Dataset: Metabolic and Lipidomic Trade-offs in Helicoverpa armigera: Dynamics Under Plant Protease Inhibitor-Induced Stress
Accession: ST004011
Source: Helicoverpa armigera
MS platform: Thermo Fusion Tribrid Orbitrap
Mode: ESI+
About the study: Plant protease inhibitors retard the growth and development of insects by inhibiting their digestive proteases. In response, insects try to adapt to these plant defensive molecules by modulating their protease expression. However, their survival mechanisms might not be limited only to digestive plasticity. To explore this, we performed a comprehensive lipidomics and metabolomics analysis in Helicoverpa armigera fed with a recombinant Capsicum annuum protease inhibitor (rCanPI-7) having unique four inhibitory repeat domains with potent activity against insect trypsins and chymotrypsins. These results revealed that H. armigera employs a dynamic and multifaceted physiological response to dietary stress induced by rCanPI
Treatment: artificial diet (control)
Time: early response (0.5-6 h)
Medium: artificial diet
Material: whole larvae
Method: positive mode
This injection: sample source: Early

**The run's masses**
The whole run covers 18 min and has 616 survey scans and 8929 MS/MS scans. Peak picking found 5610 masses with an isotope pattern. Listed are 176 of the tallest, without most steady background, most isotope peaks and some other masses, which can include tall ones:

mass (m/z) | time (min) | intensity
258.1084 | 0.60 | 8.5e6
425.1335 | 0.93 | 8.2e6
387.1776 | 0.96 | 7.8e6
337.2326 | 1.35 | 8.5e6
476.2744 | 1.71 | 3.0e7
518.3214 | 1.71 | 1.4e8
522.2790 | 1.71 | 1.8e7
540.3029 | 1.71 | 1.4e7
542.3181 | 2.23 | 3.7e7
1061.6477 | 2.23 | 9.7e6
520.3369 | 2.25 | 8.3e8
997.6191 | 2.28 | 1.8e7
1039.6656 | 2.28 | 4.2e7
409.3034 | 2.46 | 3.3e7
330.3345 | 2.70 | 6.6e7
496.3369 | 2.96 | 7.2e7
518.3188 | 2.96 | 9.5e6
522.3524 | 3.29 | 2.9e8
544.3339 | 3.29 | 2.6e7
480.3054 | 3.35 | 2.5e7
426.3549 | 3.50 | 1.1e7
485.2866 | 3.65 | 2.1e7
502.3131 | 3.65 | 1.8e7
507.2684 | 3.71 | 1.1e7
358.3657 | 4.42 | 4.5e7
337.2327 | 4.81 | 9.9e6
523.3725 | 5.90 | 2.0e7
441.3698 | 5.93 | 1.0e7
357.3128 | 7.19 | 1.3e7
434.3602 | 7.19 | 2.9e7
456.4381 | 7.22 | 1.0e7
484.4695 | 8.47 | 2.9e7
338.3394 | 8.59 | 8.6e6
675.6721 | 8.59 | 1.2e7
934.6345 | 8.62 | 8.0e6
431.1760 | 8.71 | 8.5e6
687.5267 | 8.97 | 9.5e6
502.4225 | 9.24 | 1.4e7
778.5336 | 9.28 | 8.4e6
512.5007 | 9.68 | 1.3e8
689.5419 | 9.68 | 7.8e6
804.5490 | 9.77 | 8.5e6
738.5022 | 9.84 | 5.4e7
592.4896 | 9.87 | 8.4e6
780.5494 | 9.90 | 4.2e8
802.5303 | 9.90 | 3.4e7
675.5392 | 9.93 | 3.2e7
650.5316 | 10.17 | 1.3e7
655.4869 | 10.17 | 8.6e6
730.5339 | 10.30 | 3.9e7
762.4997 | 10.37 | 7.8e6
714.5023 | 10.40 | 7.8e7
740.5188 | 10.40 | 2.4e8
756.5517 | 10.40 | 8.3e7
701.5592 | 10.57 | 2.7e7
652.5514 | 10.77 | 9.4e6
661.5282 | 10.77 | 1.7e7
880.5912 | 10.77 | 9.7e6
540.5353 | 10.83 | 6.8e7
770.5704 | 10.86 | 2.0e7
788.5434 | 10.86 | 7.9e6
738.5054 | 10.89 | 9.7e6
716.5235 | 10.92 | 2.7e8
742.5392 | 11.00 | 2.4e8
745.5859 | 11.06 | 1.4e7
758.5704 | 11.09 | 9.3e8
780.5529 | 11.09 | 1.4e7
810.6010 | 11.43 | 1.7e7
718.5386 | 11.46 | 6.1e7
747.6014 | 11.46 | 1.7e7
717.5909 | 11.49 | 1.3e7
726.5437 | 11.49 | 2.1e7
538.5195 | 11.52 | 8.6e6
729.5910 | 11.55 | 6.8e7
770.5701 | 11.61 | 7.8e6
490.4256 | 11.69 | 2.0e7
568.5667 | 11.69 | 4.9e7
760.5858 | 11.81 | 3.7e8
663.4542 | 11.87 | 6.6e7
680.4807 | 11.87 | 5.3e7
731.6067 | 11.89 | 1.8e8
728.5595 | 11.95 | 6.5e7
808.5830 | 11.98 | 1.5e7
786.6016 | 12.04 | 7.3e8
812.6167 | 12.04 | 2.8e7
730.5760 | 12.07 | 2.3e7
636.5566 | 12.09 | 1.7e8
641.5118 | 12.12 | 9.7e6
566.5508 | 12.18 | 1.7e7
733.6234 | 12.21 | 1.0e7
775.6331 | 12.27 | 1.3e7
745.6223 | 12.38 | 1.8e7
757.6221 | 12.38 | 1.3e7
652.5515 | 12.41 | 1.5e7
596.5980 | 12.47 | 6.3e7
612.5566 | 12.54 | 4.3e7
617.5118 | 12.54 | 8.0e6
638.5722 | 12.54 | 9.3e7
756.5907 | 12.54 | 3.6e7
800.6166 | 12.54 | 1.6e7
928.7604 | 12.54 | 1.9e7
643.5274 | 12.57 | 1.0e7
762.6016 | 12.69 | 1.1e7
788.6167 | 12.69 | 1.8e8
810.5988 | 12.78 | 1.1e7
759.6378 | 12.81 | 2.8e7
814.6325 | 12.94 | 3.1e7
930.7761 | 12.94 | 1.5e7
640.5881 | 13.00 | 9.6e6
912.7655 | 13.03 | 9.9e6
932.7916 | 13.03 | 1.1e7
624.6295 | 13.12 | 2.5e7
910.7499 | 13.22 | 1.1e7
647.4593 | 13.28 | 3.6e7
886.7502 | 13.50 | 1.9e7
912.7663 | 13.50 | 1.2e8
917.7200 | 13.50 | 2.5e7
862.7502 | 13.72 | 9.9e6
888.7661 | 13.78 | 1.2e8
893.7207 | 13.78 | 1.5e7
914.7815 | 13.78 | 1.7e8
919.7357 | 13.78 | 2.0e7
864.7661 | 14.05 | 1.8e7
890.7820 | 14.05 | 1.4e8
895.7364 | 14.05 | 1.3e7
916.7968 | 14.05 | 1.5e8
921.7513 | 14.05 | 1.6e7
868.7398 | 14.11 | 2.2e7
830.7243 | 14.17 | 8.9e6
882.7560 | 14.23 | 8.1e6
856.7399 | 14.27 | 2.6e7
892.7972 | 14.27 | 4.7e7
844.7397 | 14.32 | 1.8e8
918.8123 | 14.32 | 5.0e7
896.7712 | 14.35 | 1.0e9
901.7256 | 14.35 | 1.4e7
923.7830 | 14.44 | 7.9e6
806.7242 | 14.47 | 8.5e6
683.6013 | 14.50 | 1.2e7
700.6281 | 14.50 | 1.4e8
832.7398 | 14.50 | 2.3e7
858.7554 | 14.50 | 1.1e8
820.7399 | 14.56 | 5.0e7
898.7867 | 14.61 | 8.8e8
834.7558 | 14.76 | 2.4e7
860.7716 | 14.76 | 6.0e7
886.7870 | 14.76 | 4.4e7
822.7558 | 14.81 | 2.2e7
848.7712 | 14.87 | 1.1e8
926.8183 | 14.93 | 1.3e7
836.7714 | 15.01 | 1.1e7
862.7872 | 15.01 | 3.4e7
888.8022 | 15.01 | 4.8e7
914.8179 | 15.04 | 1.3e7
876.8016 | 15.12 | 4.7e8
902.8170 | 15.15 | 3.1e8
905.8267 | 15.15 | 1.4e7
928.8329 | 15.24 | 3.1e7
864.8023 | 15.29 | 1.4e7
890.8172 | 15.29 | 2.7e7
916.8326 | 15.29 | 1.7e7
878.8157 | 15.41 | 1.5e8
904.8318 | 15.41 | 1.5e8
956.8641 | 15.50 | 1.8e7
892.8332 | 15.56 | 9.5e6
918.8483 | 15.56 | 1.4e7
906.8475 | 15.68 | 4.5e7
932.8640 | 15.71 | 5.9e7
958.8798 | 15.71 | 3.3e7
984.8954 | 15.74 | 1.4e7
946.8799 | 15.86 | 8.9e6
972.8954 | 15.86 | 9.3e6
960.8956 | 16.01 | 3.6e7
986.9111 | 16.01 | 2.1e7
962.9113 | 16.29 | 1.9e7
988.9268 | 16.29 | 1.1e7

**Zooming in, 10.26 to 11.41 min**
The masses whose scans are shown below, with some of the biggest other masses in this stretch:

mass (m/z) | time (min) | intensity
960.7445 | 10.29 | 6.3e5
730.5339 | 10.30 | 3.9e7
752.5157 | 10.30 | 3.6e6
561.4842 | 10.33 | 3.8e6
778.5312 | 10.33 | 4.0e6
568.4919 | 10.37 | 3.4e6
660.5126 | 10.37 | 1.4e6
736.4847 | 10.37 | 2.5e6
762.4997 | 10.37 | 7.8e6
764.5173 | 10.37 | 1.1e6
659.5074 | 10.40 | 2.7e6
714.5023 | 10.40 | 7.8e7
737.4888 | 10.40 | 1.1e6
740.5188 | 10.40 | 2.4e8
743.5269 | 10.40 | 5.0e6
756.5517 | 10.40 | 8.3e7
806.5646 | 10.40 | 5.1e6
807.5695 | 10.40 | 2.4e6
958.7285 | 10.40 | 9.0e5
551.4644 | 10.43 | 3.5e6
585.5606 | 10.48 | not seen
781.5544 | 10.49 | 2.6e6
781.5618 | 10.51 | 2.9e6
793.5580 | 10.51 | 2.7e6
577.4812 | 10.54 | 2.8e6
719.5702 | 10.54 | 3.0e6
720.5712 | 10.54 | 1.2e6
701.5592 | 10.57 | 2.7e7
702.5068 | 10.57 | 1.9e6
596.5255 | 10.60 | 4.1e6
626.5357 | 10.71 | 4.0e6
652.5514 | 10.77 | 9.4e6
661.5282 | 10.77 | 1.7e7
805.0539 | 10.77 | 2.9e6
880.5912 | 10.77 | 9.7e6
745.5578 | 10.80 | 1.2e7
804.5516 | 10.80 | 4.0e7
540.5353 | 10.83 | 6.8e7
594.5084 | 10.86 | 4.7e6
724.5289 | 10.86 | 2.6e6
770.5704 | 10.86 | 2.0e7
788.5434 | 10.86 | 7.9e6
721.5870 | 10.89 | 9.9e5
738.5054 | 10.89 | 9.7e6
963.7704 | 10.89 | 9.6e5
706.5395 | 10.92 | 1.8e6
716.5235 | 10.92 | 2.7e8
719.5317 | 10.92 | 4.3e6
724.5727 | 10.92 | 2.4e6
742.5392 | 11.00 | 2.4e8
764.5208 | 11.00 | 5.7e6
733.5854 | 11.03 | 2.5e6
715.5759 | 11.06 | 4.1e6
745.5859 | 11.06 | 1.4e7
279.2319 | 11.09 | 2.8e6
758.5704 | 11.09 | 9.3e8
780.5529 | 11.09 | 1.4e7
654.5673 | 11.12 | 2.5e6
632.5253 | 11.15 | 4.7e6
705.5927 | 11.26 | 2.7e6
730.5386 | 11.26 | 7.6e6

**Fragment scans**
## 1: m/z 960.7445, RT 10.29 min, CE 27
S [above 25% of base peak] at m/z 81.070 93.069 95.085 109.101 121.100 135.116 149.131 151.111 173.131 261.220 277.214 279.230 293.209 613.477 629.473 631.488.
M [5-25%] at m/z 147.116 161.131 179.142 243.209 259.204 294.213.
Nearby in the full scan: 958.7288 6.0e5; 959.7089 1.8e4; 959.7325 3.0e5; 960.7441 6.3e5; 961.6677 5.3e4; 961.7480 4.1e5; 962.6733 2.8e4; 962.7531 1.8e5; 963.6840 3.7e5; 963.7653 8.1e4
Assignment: Fragments with one fitting formula: 161.131 C12H17+, 149.131 C11H17+, 135.116 C10H15+, 121.100 C9H13+, 109.101 C8H13+, 95.085 C7H11+, 93.069 C7H9+, 81.070 C6H9+. No confident formula. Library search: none.

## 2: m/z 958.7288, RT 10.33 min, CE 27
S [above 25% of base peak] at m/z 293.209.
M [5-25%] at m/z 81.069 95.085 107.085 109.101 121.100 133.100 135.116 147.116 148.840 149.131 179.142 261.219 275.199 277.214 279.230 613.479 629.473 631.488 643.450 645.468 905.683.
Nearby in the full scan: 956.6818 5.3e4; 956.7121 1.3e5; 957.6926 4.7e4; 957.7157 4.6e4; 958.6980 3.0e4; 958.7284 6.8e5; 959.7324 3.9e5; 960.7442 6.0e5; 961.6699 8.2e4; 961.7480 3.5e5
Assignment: Fragments with one fitting formula: 135.116 C10H15+, 109.101 C8H13+, 95.085 C7H11+, 81.069 C6H9+. No confident formula. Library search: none.

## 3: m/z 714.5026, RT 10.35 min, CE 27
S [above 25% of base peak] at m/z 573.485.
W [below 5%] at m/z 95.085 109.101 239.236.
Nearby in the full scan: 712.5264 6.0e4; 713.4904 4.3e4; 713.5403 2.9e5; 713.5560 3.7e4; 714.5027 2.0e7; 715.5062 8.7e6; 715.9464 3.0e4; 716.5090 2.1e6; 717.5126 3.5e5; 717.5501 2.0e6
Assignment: Composition C39H73NO8P+; not identified further. Confidence 1.00. Likely class: Glycerophospholipids.
Peak assignments: 95.085 = C7H11+; 573.485 = C37H65O4+

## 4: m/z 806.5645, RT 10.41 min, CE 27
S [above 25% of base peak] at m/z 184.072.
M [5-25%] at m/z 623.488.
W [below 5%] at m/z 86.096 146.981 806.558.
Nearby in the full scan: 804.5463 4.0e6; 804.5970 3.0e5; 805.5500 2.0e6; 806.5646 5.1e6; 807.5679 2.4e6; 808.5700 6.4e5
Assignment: Likely formula C46H80NO8P ([M+H]+, ion C46H81NO8P+). Confidence 0.92. Likely class: Glycerophospholipids.
Peak assignments: 86.096 = C5H12N+; 184.072 = C5H15NO4P+; 806.558 = precursor

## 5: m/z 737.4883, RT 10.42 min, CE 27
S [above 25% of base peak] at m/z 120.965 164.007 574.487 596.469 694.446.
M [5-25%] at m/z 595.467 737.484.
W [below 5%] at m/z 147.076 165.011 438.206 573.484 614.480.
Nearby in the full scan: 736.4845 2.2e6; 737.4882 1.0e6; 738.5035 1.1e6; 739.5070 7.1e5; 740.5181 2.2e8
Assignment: Likely the lipid PE 34:3 (C39H72NO8P, [M+Na]+). What was isolated is the M+1 isotope of that ion. Confidence 0.83.

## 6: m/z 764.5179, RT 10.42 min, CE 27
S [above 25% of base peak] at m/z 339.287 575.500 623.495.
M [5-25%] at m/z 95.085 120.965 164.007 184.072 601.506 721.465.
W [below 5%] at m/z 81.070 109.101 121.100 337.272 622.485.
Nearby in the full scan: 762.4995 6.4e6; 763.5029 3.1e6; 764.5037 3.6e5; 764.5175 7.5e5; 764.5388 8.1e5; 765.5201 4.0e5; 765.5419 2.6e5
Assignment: Best ion formula, uncertain: C41H74NNaO8P+. What was isolated is the M+2 isotope of that ion. Confidence 0.81. The spectrum may be mixed.

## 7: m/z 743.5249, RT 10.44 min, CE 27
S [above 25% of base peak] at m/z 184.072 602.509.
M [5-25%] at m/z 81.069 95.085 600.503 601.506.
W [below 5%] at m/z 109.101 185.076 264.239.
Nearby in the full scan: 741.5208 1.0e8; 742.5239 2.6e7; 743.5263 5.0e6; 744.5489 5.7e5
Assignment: Fragments with one fitting formula: 95.085 C7H11+, 81.069 C6H9+. No confident formula. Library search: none.

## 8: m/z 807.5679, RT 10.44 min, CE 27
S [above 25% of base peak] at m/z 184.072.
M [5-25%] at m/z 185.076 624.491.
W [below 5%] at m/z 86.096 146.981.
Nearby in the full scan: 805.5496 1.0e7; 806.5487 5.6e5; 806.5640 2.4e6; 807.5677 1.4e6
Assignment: Tentatively the lipid PC 38:6 (C46H80NO8P, [M+H]+). What was isolated is the M+1 isotope of that ion. Confidence 0.70.

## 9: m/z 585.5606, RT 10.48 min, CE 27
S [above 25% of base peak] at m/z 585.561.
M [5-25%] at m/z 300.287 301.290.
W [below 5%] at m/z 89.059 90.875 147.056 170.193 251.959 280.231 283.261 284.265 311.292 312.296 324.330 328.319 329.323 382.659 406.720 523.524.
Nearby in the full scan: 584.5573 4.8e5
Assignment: Best ion formula, uncertain: C36H74NO4+. What was isolated is the M+1 isotope of that ion.

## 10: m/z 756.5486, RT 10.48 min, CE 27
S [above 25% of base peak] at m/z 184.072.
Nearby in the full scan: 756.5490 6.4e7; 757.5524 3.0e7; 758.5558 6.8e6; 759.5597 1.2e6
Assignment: Likely formula C42H78NO8P ([M+H]+, ion C42H79NO8P+). Confidence 0.93.
Peak assignments: 184.072 = C5H15NO4P+

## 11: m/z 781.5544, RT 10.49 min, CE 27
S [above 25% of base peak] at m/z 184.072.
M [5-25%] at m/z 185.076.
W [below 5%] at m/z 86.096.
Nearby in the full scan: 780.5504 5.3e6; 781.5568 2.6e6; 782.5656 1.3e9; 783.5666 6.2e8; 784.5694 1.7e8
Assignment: Likely the lipid PC 36:5 (C44H78NO8P, [M+H]+). What was isolated is the M+1 isotope of that ion. Confidence 0.79.

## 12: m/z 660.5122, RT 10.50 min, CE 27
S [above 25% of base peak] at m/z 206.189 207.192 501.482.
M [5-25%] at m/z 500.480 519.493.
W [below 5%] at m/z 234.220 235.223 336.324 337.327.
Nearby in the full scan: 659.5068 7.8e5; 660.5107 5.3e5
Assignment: Best ion formula, uncertain: C36H72N2O6P+. What was isolated is the M+1 isotope of that ion.

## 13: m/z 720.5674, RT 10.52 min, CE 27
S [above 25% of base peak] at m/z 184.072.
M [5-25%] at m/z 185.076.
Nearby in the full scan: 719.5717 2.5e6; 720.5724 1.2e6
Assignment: Likely the lipid SM 34:1;O3 (C39H79N2O7P, [M+H]+). What was isolated is the M+1 isotope of that ion. Confidence 0.78.

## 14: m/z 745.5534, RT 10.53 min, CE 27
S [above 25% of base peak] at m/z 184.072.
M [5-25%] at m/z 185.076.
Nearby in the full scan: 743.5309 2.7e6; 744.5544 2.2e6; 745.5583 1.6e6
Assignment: Best ion formula, uncertain: C41H79NO8P+.

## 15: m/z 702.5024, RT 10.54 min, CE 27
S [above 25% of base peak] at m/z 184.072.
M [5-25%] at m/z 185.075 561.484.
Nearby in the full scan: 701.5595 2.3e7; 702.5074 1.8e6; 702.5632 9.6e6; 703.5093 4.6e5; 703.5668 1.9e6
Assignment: Composition C38H73NO8P+; not identified further. Confidence 0.99. Likely class: Glycerophospholipids.
Peak assignments: 184.072 = C5H15NO4P+; 561.484 = C36H65O4+

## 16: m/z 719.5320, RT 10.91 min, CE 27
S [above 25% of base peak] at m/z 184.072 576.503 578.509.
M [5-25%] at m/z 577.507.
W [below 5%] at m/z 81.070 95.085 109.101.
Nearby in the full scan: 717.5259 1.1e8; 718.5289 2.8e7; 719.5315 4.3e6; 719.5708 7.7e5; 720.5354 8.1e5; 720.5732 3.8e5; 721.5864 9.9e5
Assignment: Composition C38H76N2O8P+; not identified further. Another ion of the same compound would help confirm this. Confidence 0.91.
Peak assignments: 95.085 = C7H11+; 184.072 = C5H15NO4P+; 578.509 = C36H68NO4+

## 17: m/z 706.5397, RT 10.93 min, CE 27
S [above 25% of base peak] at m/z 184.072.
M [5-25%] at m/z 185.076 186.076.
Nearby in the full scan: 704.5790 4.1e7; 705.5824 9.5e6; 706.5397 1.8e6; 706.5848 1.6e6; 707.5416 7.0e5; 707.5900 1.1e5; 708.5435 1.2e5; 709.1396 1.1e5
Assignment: Level 3: PC 30:0 | C38H76NO8P | [M+H]+.
Peak assignments: 184.072 = C5H15NO4P+

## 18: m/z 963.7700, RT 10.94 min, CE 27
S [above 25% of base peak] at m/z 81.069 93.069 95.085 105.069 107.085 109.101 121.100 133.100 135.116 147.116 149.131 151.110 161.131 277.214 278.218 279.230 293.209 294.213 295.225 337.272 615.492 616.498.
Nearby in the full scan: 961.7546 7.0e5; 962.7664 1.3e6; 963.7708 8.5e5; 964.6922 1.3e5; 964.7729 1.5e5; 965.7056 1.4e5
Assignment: Fragments with one fitting formula: 161.131 C12H17+, 121.100 C9H13+, 109.101 C8H13+, 105.069 C8H9+, 95.085 C7H11+, 93.069 C7H9+, 81.069 C6H9+. No confident formula. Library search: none.

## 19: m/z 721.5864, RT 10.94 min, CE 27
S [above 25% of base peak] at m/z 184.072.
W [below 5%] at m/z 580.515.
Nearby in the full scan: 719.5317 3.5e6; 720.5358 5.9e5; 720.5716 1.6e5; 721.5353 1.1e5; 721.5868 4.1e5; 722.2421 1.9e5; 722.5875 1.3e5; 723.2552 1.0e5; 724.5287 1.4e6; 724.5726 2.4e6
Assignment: Likely formula C39H81N2O7P ([M+H]+, ion C39H82N2O7P+). Confidence 0.74.
Peak assignments: 184.072 = C5H15NO4P+

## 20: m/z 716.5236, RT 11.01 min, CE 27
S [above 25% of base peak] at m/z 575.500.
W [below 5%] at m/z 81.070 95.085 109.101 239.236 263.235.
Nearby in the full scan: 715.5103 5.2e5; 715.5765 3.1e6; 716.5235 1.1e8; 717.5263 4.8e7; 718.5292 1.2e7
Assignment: Fragments are those of a phosphatidylethanolamine. Mass fits PE 34:2, C39H74NO8P, as [M+H]+.
Peak assignments: 95.085 = C7H11+; 575.500 = C37H67O4+

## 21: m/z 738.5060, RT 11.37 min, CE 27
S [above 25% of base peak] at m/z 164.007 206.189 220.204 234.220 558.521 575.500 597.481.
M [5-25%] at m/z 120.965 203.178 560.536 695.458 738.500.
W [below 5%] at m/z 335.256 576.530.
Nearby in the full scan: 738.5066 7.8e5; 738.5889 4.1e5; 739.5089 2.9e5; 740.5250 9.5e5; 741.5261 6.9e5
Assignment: This mass peaks at the same time as that of scan 20, and the two masses fit one molecule, C39H74NO8P, as [M+H]+ there and [M+Na]+ here. Lipid PE 34:2 (C39H74NO8P, [M+Na]+); chains and positions are not fixed. Another ion of the same compound would help confirm this. Confidence 0.91.
Peak assignments: 164.007 = C2H8NNaO4P+; 203.178 = C15H23+; 206.189 = C14H24N+; 220.204 = C15H26N+; 597.481 = C37H66NaO4+; 695.458 = C37H69NaO8P+ loss of C2H5N; 738.500 = precursor

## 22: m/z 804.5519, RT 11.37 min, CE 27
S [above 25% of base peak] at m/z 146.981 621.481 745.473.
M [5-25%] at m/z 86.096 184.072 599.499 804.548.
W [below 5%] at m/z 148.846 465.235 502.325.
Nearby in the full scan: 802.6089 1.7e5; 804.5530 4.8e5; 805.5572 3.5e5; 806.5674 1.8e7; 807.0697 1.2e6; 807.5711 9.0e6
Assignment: Likely formula C44H80NO8P ([M+Na]+, ion C44H80NNaO8P+). Confidence 0.89. Likely class: Glycerophospholipids. A better scan would help confirm this.
Peak assignments: 86.096 = C5H12N+; 146.981 = C2H5NaO4P+; 745.473 = C41H71NaO8P+ loss of C3H9N; 804.548 = precursor

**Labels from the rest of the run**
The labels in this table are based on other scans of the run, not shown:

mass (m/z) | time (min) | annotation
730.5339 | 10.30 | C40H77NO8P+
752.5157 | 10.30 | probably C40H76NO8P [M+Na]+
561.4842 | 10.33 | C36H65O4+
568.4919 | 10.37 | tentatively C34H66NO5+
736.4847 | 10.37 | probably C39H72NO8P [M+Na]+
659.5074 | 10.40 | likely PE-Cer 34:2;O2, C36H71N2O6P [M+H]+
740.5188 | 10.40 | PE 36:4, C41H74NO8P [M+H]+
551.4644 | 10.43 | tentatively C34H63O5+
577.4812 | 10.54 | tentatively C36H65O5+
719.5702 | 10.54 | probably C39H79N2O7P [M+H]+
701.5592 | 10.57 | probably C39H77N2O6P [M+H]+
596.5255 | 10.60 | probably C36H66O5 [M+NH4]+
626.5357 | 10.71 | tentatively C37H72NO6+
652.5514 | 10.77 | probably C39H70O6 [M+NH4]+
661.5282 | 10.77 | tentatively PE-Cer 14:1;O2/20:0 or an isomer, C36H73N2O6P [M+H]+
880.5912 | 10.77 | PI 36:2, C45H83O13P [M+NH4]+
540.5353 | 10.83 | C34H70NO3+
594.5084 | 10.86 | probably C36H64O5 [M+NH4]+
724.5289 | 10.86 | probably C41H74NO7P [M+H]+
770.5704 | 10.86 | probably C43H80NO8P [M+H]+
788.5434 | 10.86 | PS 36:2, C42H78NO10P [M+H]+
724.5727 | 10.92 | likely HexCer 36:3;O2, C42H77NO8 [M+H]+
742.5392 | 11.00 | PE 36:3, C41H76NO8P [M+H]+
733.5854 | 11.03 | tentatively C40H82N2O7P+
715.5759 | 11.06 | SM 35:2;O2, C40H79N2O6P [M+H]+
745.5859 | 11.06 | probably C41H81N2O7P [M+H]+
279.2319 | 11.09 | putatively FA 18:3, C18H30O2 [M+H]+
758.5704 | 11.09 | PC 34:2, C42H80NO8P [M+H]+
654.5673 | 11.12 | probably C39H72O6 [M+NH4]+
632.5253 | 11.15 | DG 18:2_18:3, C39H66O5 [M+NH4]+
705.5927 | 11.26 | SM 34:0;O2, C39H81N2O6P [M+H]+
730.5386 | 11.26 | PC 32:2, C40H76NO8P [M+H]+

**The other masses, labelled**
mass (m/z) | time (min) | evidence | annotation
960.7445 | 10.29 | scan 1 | no label
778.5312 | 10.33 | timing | probably [M+Na]+ of the molecule that gives 756.5517 (C42H78NO8P)
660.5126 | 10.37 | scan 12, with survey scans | probably an isotope peak of 659.5074
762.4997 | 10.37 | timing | probably [M+Na]+ of the molecule that gives 740.5188 (PE 36:4)
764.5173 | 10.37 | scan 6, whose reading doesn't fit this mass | no label
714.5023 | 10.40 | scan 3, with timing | probably [M+H]+ of the molecule that gives 736.4847 (C39H72NO8P)
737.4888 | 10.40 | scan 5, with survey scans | probably an isotope peak of 736.4847
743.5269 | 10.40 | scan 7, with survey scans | probably an isotope peak of 740.5188
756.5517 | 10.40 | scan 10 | probably C42H78NO8P [M+H]+
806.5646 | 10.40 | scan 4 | probably C46H80NO8P [M+H]+
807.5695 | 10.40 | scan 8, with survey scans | probably an isotope peak of 806.5646
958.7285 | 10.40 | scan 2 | no label
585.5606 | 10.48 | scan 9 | perhaps an isotope peak of C36H74NO4+ (not in the survey scan, so doubtful)
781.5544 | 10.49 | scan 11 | perhaps an isotope peak of C44H79NO8P+
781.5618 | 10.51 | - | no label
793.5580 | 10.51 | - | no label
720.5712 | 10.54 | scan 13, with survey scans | probably an isotope peak of 719.5702
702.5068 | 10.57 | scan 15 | C38H73NO8P+
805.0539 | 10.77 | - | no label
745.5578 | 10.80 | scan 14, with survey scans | probably an isotope peak of 744.5543
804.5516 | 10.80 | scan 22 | probably C44H80NO8P [M+Na]+
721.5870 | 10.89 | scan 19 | probably C39H81N2O7P [M+H]+
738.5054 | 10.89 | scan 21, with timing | probably [M+Na]+ of the molecule that gives 716.5235 (PE 34:2)
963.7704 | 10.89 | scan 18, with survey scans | probably an isotope peak of 962.7658
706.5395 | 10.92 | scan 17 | PC 30:0, C38H76NO8P [M+H]+
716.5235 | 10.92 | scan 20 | PE 34:2, C39H74NO8P [M+H]+
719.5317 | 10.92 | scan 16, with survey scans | probably an isotope peak of 716.5235, and not the ion that its scan alone suggests
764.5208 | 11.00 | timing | probably [M+Na]+ of the molecule that gives 742.5392 (PE 36:3)
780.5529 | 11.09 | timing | probably [M+Na]+ of the molecule that gives 758.5704 (PC 34:2)

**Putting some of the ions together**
- At 10.37 min, 2 masses probably come from one molecule, C39H72NO8P: 736.4847 [M+Na]+ and 714.5023 [M+H]+.
- At 10.40 min, 2 masses probably come from one molecule, PE 36:4 (C41H74NO8P): 740.5188 [M+H]+ and 762.4997 [M+Na]+.
- At 10.40 min, 2 masses probably come from one molecule, C42H78NO8P: 756.5517 [M+H]+ and 778.5312 [M+Na]+.
- At 10.92 min, 2 masses probably come from one molecule, PE 34:2 (C39H74NO8P): 716.5235 [M+H]+ and 738.5054 [M+Na]+.
- At 11.00 min, 2 masses probably come from one molecule, PE 36:3 (C41H76NO8P): 742.5392 [M+H]+ and 764.5208 [M+Na]+.
- At 11.09 min, 2 masses probably come from one molecule, PC 34:2 (C42H80NO8P): 758.5704 [M+H]+ and 780.5529 [M+Na]+.